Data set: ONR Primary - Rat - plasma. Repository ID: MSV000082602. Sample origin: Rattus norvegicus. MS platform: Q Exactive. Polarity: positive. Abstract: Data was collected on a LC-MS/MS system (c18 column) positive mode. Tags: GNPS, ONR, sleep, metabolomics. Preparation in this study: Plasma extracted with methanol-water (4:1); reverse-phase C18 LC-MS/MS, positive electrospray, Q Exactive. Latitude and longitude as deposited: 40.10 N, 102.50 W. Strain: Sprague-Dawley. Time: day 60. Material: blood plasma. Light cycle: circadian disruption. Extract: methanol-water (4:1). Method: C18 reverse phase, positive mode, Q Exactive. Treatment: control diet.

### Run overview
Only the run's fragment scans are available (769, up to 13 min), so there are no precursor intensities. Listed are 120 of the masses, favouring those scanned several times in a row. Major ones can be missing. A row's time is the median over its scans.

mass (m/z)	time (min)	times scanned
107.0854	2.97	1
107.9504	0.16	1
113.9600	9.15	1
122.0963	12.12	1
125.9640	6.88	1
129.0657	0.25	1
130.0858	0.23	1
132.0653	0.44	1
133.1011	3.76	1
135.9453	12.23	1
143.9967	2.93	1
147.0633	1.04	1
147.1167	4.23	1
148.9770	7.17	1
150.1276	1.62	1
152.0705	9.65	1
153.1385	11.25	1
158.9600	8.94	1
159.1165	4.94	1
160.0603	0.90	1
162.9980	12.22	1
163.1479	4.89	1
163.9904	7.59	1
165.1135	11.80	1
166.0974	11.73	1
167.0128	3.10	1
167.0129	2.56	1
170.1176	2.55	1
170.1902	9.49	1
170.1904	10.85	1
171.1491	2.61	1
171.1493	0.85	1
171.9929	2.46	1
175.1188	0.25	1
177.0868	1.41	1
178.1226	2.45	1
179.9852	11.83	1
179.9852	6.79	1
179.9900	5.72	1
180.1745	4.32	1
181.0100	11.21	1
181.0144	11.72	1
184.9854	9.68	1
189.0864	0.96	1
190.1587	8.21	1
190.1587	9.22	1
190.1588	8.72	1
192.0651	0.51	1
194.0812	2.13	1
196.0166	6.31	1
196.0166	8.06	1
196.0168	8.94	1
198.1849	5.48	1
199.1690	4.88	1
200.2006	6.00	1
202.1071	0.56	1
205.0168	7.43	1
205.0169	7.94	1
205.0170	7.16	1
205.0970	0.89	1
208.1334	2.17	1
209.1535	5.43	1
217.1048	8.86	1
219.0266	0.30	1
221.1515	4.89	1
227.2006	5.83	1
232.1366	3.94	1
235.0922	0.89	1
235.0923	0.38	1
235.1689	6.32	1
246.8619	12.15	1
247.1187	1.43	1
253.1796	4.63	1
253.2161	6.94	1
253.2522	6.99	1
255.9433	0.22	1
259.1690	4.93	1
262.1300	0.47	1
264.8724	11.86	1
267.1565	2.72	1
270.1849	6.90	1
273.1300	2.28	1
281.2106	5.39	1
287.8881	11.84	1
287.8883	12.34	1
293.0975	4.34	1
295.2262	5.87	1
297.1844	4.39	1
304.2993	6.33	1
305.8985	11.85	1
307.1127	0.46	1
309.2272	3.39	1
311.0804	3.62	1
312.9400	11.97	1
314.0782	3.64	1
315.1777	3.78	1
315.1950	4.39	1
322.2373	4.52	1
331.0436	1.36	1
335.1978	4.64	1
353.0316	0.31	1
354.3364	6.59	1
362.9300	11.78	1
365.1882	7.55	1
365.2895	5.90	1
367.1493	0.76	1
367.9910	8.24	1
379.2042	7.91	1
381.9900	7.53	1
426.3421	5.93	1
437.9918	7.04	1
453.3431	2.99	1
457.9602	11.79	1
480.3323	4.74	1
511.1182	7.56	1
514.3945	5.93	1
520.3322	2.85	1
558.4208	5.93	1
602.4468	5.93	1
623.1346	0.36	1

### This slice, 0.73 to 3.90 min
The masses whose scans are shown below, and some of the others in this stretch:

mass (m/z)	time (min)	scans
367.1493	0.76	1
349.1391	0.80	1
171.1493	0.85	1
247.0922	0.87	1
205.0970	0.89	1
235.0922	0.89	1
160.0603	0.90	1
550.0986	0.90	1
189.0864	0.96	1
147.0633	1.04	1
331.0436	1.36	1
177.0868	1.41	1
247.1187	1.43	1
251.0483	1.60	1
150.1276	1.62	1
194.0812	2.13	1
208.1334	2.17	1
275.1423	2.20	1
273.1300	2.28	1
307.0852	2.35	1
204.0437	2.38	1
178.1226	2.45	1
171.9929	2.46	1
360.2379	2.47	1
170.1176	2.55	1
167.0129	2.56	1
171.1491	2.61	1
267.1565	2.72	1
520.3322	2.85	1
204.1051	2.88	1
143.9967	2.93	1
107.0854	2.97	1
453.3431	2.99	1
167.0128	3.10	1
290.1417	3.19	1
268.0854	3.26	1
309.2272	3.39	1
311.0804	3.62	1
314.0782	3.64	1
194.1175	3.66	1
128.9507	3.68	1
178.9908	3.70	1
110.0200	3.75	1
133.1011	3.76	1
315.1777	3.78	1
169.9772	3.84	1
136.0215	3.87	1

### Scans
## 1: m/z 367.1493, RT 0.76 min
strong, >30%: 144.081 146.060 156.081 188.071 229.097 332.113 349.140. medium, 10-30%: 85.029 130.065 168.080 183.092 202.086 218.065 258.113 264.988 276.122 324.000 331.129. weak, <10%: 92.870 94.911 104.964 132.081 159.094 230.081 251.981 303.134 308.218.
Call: [M+H]+ of C17H22N2O7; probably 1-beta-D-Glucopyranosyl-L-tryptophan, NC(Cc1cn(C2OC(CO)C(O)C(O)C2O)c2ccccc12)C(=O)O or a near isomer. Confidence 0.85.
Fragment ions:
- m/z 85.029 C4H5O2+
- m/z 130.065 C9H8N+
- m/z 132.081 C9H10N+
- m/z 144.081 C10H10N+
- m/z 146.060 C9H8NO+
- m/z 156.081 C11H10N+
- m/z 168.080 C12H10N+ (C5H13NO7 lost)
- m/z 183.092 C12H11N2+ (C5H12O7 lost)
- m/z 188.071 C11H10NO2+ (C6H13NO5 lost)
- m/z 202.086 C12H12NO2+ (C5H11NO5 lost)
- m/z 218.065 C8H12NO6+ (C9H11NO lost)
- m/z 229.097 C13H13N2O2+ (C4H10O5 lost)
- m/z 230.081 C13H12NO3+ (C4H11NO4 lost)
- m/z 258.113 C15H16NO3+ (C2H7NO4 lost)
- m/z 276.122 C15H18NO4+ (C2H5NO3 lost)
- m/z 303.134 C16H19N2O4+ (CH2O2 + H2O lost)
- m/z 331.129 C17H19N2O5+ (2 H2O lost)
- m/z 332.113 C17H18NO6+ (H2O + NH3 lost)
- m/z 349.140 C17H21N2O6+ (H2O lost)

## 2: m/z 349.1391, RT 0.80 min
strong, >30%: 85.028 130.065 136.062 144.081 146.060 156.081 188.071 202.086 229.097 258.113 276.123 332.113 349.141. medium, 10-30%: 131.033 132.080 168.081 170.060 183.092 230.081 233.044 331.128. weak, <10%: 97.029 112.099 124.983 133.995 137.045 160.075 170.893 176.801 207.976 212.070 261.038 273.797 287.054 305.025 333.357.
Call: Appears at about the same time as scan 1, and the two masses fit one molecule, C17H22N2O7, as [M+H]+ there and [M+H-H2O]+ here. That would make the ion C17H21N2O6+.
Fragment ions:
- m/z 85.028 C4H5O2+
- m/z 97.029 C5H5O2+
- m/z 130.065 C9H8N+
- m/z 131.033 C5H7O4+
- m/z 132.080 C9H10N+
- m/z 137.045 C4H9O5+
- m/z 144.081 C10H10N+
- m/z 146.060 C9H8NO+
- m/z 156.081 C11H10N+ (C6H11NO6 lost)
- m/z 160.075 C10H10NO+ (C7H11NO5 lost)
- m/z 168.081 C12H10N+ (C5H11NO6 lost)
- m/z 170.060 C11H8NO+ (C6H13NO5 lost)
- m/z 183.092 C12H11N2+ (C5H10O6 lost)
- m/z 188.071 C11H10NO2+ (C6H11NO4 lost)
- m/z 202.086 C12H12NO2+ (C5H9NO4 lost)
- m/z 212.070 C13H10NO2+ (C4H11NO4 lost)
- m/z 229.097 C13H13N2O2+ (C4H8O4 lost)
- m/z 230.081 C13H12NO3+ (C4H9NO3 lost)
- m/z 233.044 C12H9O5+ (C5H12N2O lost)
- m/z 258.113 C15H16NO3+ (C2H5NO3 lost)
- m/z 261.038 C13H9O6+ (C4H12N2 lost)
- m/z 276.123 C15H18NO4+ (C2H3NO2 lost)
- m/z 331.128 C17H19N2O5+ (H2O lost)
- m/z 332.113 C17H18NO6+ (NH3 lost)
- m/z 349.141 C17H21N2O6+ precursor

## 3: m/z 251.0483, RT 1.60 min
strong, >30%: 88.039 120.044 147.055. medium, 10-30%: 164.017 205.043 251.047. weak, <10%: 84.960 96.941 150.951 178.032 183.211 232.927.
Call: C11H11N2O3S+; most likely C11H10N2O3S as [M+H]+. No structure assigned. Confidence 0.96.
Chance of each structure for C11H10N2O3S [M+H]+:
- O=C(O)C1CSC2(N1)C(=O)Nc1ccccc12: 0.26
- O=C(O)C1CSC2Nc3ccccc3C(=O)N21 (in silico): 0.09
- none of these: 0.65
Fragment ions:
- m/z 88.039 C3H6NO2+ (C8H5NOS lost)
- m/z 120.044 C7H6NO+ (C4H5NO2S lost)
- m/z 147.055 C8H7N2O+ (C3H4O2S lost)
- m/z 164.017 C8H6NOS+ (C3H5NO2 lost)
- m/z 178.032 C9H8NOS+ (C2H3NO2 lost)
- m/z 205.043 C10H9N2OS+ (CH2O2 lost)
- m/z 251.047 C11H11N2O3S+ precursor

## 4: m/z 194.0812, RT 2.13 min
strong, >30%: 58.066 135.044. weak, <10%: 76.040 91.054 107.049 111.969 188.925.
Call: Composition C10H12NO3+; not identified further. Confidence 0.99.
Chance of each structure for C10H11NO3 [M+H]+:
- Phenylacetylglycine, O=C(O)CNC(=O)Cc1ccccc1: 0.22
- none of these: 0.78
Fragment ions:
- m/z 58.066 C3H8N+ (C7H4O3 lost)
- m/z 76.040 C2H6NO2+ (C8H6O lost)
- m/z 91.054 C7H7+ (C3H5NO3 lost)
- m/z 135.044 C8H7O2+ (C2H5NO lost)

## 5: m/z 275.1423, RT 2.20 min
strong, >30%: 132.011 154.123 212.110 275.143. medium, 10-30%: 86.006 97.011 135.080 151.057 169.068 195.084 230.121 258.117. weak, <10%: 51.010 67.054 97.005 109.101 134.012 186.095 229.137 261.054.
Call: C12H23N2O3S+; most likely C12H22N2O3S as [M+H]+. No structure assigned. Confidence 0.81. Class: Carboxylic acids and derivatives.
Chance of each structure for C12H22N2O3S [M+H]+:
- NC(=O)CCCCCCCC1NC(C(=O)O)CS1 (in silico): 0.13
- none of these: 0.87
Fragment ions:
- m/z 67.054 C5H7+
- m/z 86.006 C3H4NS+ (C9H19NO3 lost)
- m/z 97.011 C5H5S+ (C7H18N2O3 lost)
- m/z 109.101 C8H13+ (C4H10N2O3S lost)
- m/z 132.011 C4H6NO2S+ (C8H17NO lost)
- m/z 135.080 C9H11O+
- m/z 151.057 C9H11S+
- m/z 154.123 C9H16NO+ (C3H7NO2S lost)
- m/z 169.068 C9H13OS+ (C3H10N2O2 lost)
- m/z 186.095 C9H16NOS+ (C3H7NO2 lost)
- m/z 195.084 C11H15OS+
- m/z 212.110 C11H18NOS+ (CH5NO2 lost)
- m/z 229.137 C11H21N2OS+ (CH2O2 lost)
- m/z 230.121 C11H20NO2S+ (CH3NO lost)
- m/z 275.143 C12H23N2O3S+ precursor

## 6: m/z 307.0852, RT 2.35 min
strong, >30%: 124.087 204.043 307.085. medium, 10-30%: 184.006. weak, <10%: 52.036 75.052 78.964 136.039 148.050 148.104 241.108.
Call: C13H15N4O3S+; most likely C13H14N4O3S as [M+H]+. No structure assigned. Confidence 0.94. Class: Benzene and substituted derivatives.
Chance of each structure for C13H14N4O3S [M+H]+:
- Cc1cc(C)nc(NS(=O)(=O)c2ccc(NC=O)cc2)n1: 0.45
- formylsulfamethin, Cc1cc(NS(=O)(=O)c2ccc(NC=O)cc2)nc(C)n1: 0.11
- C=Nc1ccc(S(=O)(=O)Nc2nc(C)cc(C)n2)cc1O (in silico): 0.03
- none of these: 0.41
Fragment ions:
- m/z 124.087 C6H10N3+ (C7H5NO3S lost)
- m/z 136.039 C7H6NO2+ (C6H9N3OS lost)
- m/z 148.050 C7H6N3O+ (C6H9NO2S lost)
- m/z 184.006 C7H6NO3S+ (C6H9N3 lost)
- m/z 204.043 C6H10N3O3S+ (C7H5N lost)
- m/z 241.108 C13H13N4O+ (H2O2S lost)
- m/z 307.085 C13H15N4O3S+ precursor

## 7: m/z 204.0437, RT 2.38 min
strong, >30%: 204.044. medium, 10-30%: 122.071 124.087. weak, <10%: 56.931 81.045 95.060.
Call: C6H10N3O3S+; most likely C6H9N3O3S as [M+H]+. No structure assigned. Confidence 0.91.
Fragment ions:
- m/z 81.045 C4H5N2+ (C2H5NO3S lost)
- m/z 95.060 C5H7N2+ (CH3NO3S lost)
- m/z 122.071 C6H8N3+ (H2O3S lost)
- m/z 124.087 C6H10N3+ (SO3 lost)
- m/z 204.044 C6H10N3O3S+ precursor

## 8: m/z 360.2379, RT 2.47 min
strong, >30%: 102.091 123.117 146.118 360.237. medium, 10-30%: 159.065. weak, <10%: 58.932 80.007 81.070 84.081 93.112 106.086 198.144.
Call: Composition C18H34NO6+; not identified further. Confidence 0.99.
Fragment ions:
- m/z 81.070 C6H9+
- m/z 84.081 C5H10N+
- m/z 102.091 C5H12NO+
- m/z 106.086 C4H12NO2+
- m/z 123.117 C9H15+
- m/z 146.118 C7H16NO2+
- m/z 159.065 C7H11O4+
- m/z 360.237 C18H34NO6+ precursor

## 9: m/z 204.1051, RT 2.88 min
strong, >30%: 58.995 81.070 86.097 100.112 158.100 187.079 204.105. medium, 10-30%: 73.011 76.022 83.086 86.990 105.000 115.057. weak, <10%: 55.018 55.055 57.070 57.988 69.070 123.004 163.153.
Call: C9H18NO2S+; most likely C9H17NO2S as [M+H]+. No structure assigned. Confidence 0.97. Class: Carboxylic acids and derivatives.
Chance of each structure for C9H17NO2S [M+H]+:
- 2-pentyl-1,3-thiazolidine-4-carboxylic acid, CCCCCC1NC(C(=O)O)CS1: 0.27
- 2-pentan-2-yl-1,3-thiazolidine-4-carboxylic acid, CCCC(C)C1NC(C(=O)O)CS1: 0.12
- CC(C)CCC1NC(C(=O)O)CS1 (in silico): 0.04
- CCC(C)CC1NC(C(=O)O)CS1 (in silico): 0.03
- none of these: 0.54
Fragment ions:
- m/z 55.018 C3H3O+ (C6H15NOS lost)
- m/z 55.055 C4H7+ (C5H11NO2S lost)
- m/z 57.070 C4H9+ (C5H9NO2S lost)
- m/z 58.995 C2H3S+ (C7H15NO2 lost)
- m/z 69.070 C5H9+ (C4H9NO2S lost)
- m/z 73.011 C3H5S+ (C6H13NO2 lost)
- m/z 76.022 C2H6NS+ (C7H12O2 lost)
- m/z 81.070 C6H9+ (C3H9NO2S lost)
- m/z 83.086 C6H11+ (C3H7NO2S lost)
- m/z 86.097 C5H12N+ (C4H6O2S lost)
- m/z 86.990 C3H3OS+ (C6H15NO lost)
- m/z 100.112 C6H14N+ (C3H4O2S lost)
- m/z 105.000 C3H5O2S+ (C6H13N lost)
- m/z 115.057 C6H11S+ (C3H7NO2 lost)
- m/z 158.100 C8H16NS+ (CH2O2 lost)
- m/z 187.079 C9H15O2S+ (NH3 lost)
- m/z 204.105 C9H18NO2S+ precursor

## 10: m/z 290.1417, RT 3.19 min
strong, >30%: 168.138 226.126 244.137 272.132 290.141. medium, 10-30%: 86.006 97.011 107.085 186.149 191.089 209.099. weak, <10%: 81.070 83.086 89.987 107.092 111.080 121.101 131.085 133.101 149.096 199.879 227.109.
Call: C13H24NO4S+; most likely C13H23NO4S as [M+H]+. No structure assigned. Confidence 0.94. Class: Carboxylic acids and derivatives.
Chance of each structure for C13H23NO4S [M+H]+:
- O=C(O)CCCCCCCCC1NC(C(=O)O)CS1 (in silico): 0.18
- none of these: 0.82
Fragment ions:
- m/z 81.070 C6H9+
- m/z 83.086 C6H11+
- m/z 86.006 C3H4NS+
- m/z 97.011 C5H5S+ (C8H19NO4 lost)
- m/z 107.085 C8H11+ (C5H13NO4S lost)
- m/z 111.080 C7H11O+ (C6H13NO3S lost)
- m/z 121.101 C9H13+ (C4H11NO4S lost)
- m/z 131.085 C10H11+
- m/z 133.101 C10H13+
- m/z 149.096 C10H13O+
- m/z 168.138 C10H18NO+ (C3H6O3S lost)
- m/z 186.149 C10H20NO2+ (C3H4O2S lost)
- m/z 191.089 C12H15S+
- m/z 209.099 C12H17OS+
- m/z 226.126 C12H20NOS+ (CH2O2 + H2O lost)
- m/z 244.137 C12H22NO2S+ (CH2O2 lost)
- m/z 272.132 C13H22NO3S+ (H2O lost)
- m/z 290.141 C13H24NO4S+ precursor

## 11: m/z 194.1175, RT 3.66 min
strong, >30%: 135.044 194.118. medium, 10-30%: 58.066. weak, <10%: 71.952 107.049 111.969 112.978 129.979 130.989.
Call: C11H16NO2+; most likely C11H16NO2 as [M]+. No structure assigned. Confidence 0.81.
Chance of each structure for C11H16NO2 [M]+:
- (4-carboxyphenyl)methyl-trimethylazanium, C[N+](C)(C)Cc1ccc(C(=O)O)cc1: 0.48
- (3-carboxyphenyl)methyl-trimethylazanium, C[N+](C)(C)Cc1cccc(C(=O)O)c1: 0.03
- none of these: 0.49
Fragment ions:
- m/z 58.066 C3H8N+ (C8H8O2 lost)
- m/z 107.049 C7H7O+ (C4H9NO lost)
- m/z 135.044 C8H7O2+ (C3H9N lost)
- m/z 194.118 C11H16NO2+ precursor

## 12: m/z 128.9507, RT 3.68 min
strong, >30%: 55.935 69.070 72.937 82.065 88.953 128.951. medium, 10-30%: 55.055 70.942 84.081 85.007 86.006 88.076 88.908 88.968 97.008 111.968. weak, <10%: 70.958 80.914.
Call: Probably not a sample metabolite as such: iron adduct ion, FeC2H3NO2+. Confidence 0.97.

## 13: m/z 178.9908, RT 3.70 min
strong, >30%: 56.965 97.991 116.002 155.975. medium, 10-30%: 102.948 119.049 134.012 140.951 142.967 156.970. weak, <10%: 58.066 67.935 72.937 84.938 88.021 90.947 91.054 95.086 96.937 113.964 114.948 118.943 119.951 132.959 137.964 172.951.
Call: Likely inorganic or metal-containing ion. Confidence 0.80.

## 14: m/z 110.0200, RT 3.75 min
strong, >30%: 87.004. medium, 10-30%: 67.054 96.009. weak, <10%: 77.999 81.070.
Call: Unknown.

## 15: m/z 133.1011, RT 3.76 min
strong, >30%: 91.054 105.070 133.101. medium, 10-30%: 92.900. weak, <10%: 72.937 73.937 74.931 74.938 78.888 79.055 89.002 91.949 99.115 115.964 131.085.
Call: C10H13+; most likely C10H14O as [M+H-H2O]+. No structure assigned. A better scan would help confirm this. Confidence 0.74.
Chance of each structure for C10H14O [M+H-H2O]+:
- Perillaldehyde, C=C(C)C1CC=C(C=O)CC1: 0.07
- p-Cymen-8-ol, Cc1ccc(C(C)(C)O)cc1: 0.04
- none of these: 0.89
Fragment ions:
- m/z 79.055 C6H7+ (C4H6 lost)
- m/z 91.054 C7H7+ (C3H6 lost)
- m/z 105.070 C8H9+ (C2H4 lost)
- m/z 133.101 C10H13+ precursor

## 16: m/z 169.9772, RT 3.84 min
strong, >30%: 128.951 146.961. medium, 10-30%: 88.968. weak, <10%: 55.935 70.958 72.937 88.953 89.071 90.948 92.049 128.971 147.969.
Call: Likely inorganic or metal-containing ion. Confidence 0.80.

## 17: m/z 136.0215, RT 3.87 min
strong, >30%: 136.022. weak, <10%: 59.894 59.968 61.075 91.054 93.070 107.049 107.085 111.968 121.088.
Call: Ion formula probably C7H6NS+.

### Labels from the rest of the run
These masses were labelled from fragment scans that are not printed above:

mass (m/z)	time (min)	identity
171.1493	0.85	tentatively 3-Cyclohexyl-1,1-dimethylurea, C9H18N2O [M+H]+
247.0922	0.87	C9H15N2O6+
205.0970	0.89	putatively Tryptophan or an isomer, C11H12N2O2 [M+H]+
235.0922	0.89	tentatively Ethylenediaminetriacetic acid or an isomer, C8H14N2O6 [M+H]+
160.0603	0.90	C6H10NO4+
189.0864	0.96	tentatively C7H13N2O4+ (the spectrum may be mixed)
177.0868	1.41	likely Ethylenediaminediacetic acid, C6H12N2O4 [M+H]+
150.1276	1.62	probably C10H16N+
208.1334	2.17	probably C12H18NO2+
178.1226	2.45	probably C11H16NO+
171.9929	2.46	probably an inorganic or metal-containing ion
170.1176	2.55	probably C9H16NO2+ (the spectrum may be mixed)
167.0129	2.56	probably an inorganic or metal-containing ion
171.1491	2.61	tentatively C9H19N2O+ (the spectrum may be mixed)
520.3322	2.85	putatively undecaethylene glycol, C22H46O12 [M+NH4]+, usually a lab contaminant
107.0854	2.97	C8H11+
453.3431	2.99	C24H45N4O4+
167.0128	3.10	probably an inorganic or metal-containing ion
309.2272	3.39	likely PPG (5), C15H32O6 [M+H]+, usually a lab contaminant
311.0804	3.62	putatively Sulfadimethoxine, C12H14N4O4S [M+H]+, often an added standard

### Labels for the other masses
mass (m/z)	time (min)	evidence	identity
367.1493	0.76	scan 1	likely 1-beta-D-Glucopyranosyl-L-tryptophan or an isomer, C17H22N2O7 [M+H]+
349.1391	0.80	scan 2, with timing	probably [M+H-H2O]+ of the molecule that gives 367.1493 (likely 1-beta-D-Glucopyranosyl-L-tryptophan or an isomer)
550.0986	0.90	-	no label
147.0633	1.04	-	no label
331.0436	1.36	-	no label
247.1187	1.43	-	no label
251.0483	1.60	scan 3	probably C11H10N2O3S [M+H]+
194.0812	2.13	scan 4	C10H12NO3+
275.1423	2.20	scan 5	probably C12H22N2O3S [M+H]+
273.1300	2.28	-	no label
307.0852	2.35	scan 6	probably C13H14N4O3S [M+H]+
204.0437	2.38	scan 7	probably C6H9N3O3S [M+H]+
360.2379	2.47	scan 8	C18H34NO6+
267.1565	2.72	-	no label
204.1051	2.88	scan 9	probably C9H17NO2S [M+H]+
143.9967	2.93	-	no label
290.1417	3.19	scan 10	probably C13H23NO4S [M+H]+
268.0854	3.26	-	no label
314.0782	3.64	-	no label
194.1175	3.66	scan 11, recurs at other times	probably C11H16NO2 [M]+ (perhaps background, or a peak's tail)
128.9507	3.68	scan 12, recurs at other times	probably an iron adduct ion (perhaps background, or a peak's tail)
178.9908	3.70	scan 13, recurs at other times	probably an inorganic or metal-containing ion (perhaps background, or a peak's tail)
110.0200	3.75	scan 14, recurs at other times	no label (perhaps background, or a peak's tail)
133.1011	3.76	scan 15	probably C10H14O [M+H-H2O]+
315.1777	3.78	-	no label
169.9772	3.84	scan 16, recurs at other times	probably an inorganic or metal-containing ion (perhaps background, or a peak's tail)
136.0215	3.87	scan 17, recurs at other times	tentatively C7H6NS+ (perhaps background, or a peak's tail)

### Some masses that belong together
- At 0.76 min, 2 masses probably come from one molecule, likely 1-beta-D-Glucopyranosyl-L-tryptophan or an isomer (C17H22N2O7): 367.1493 [M+H]+ and 349.1391 [M+H-H2O]+.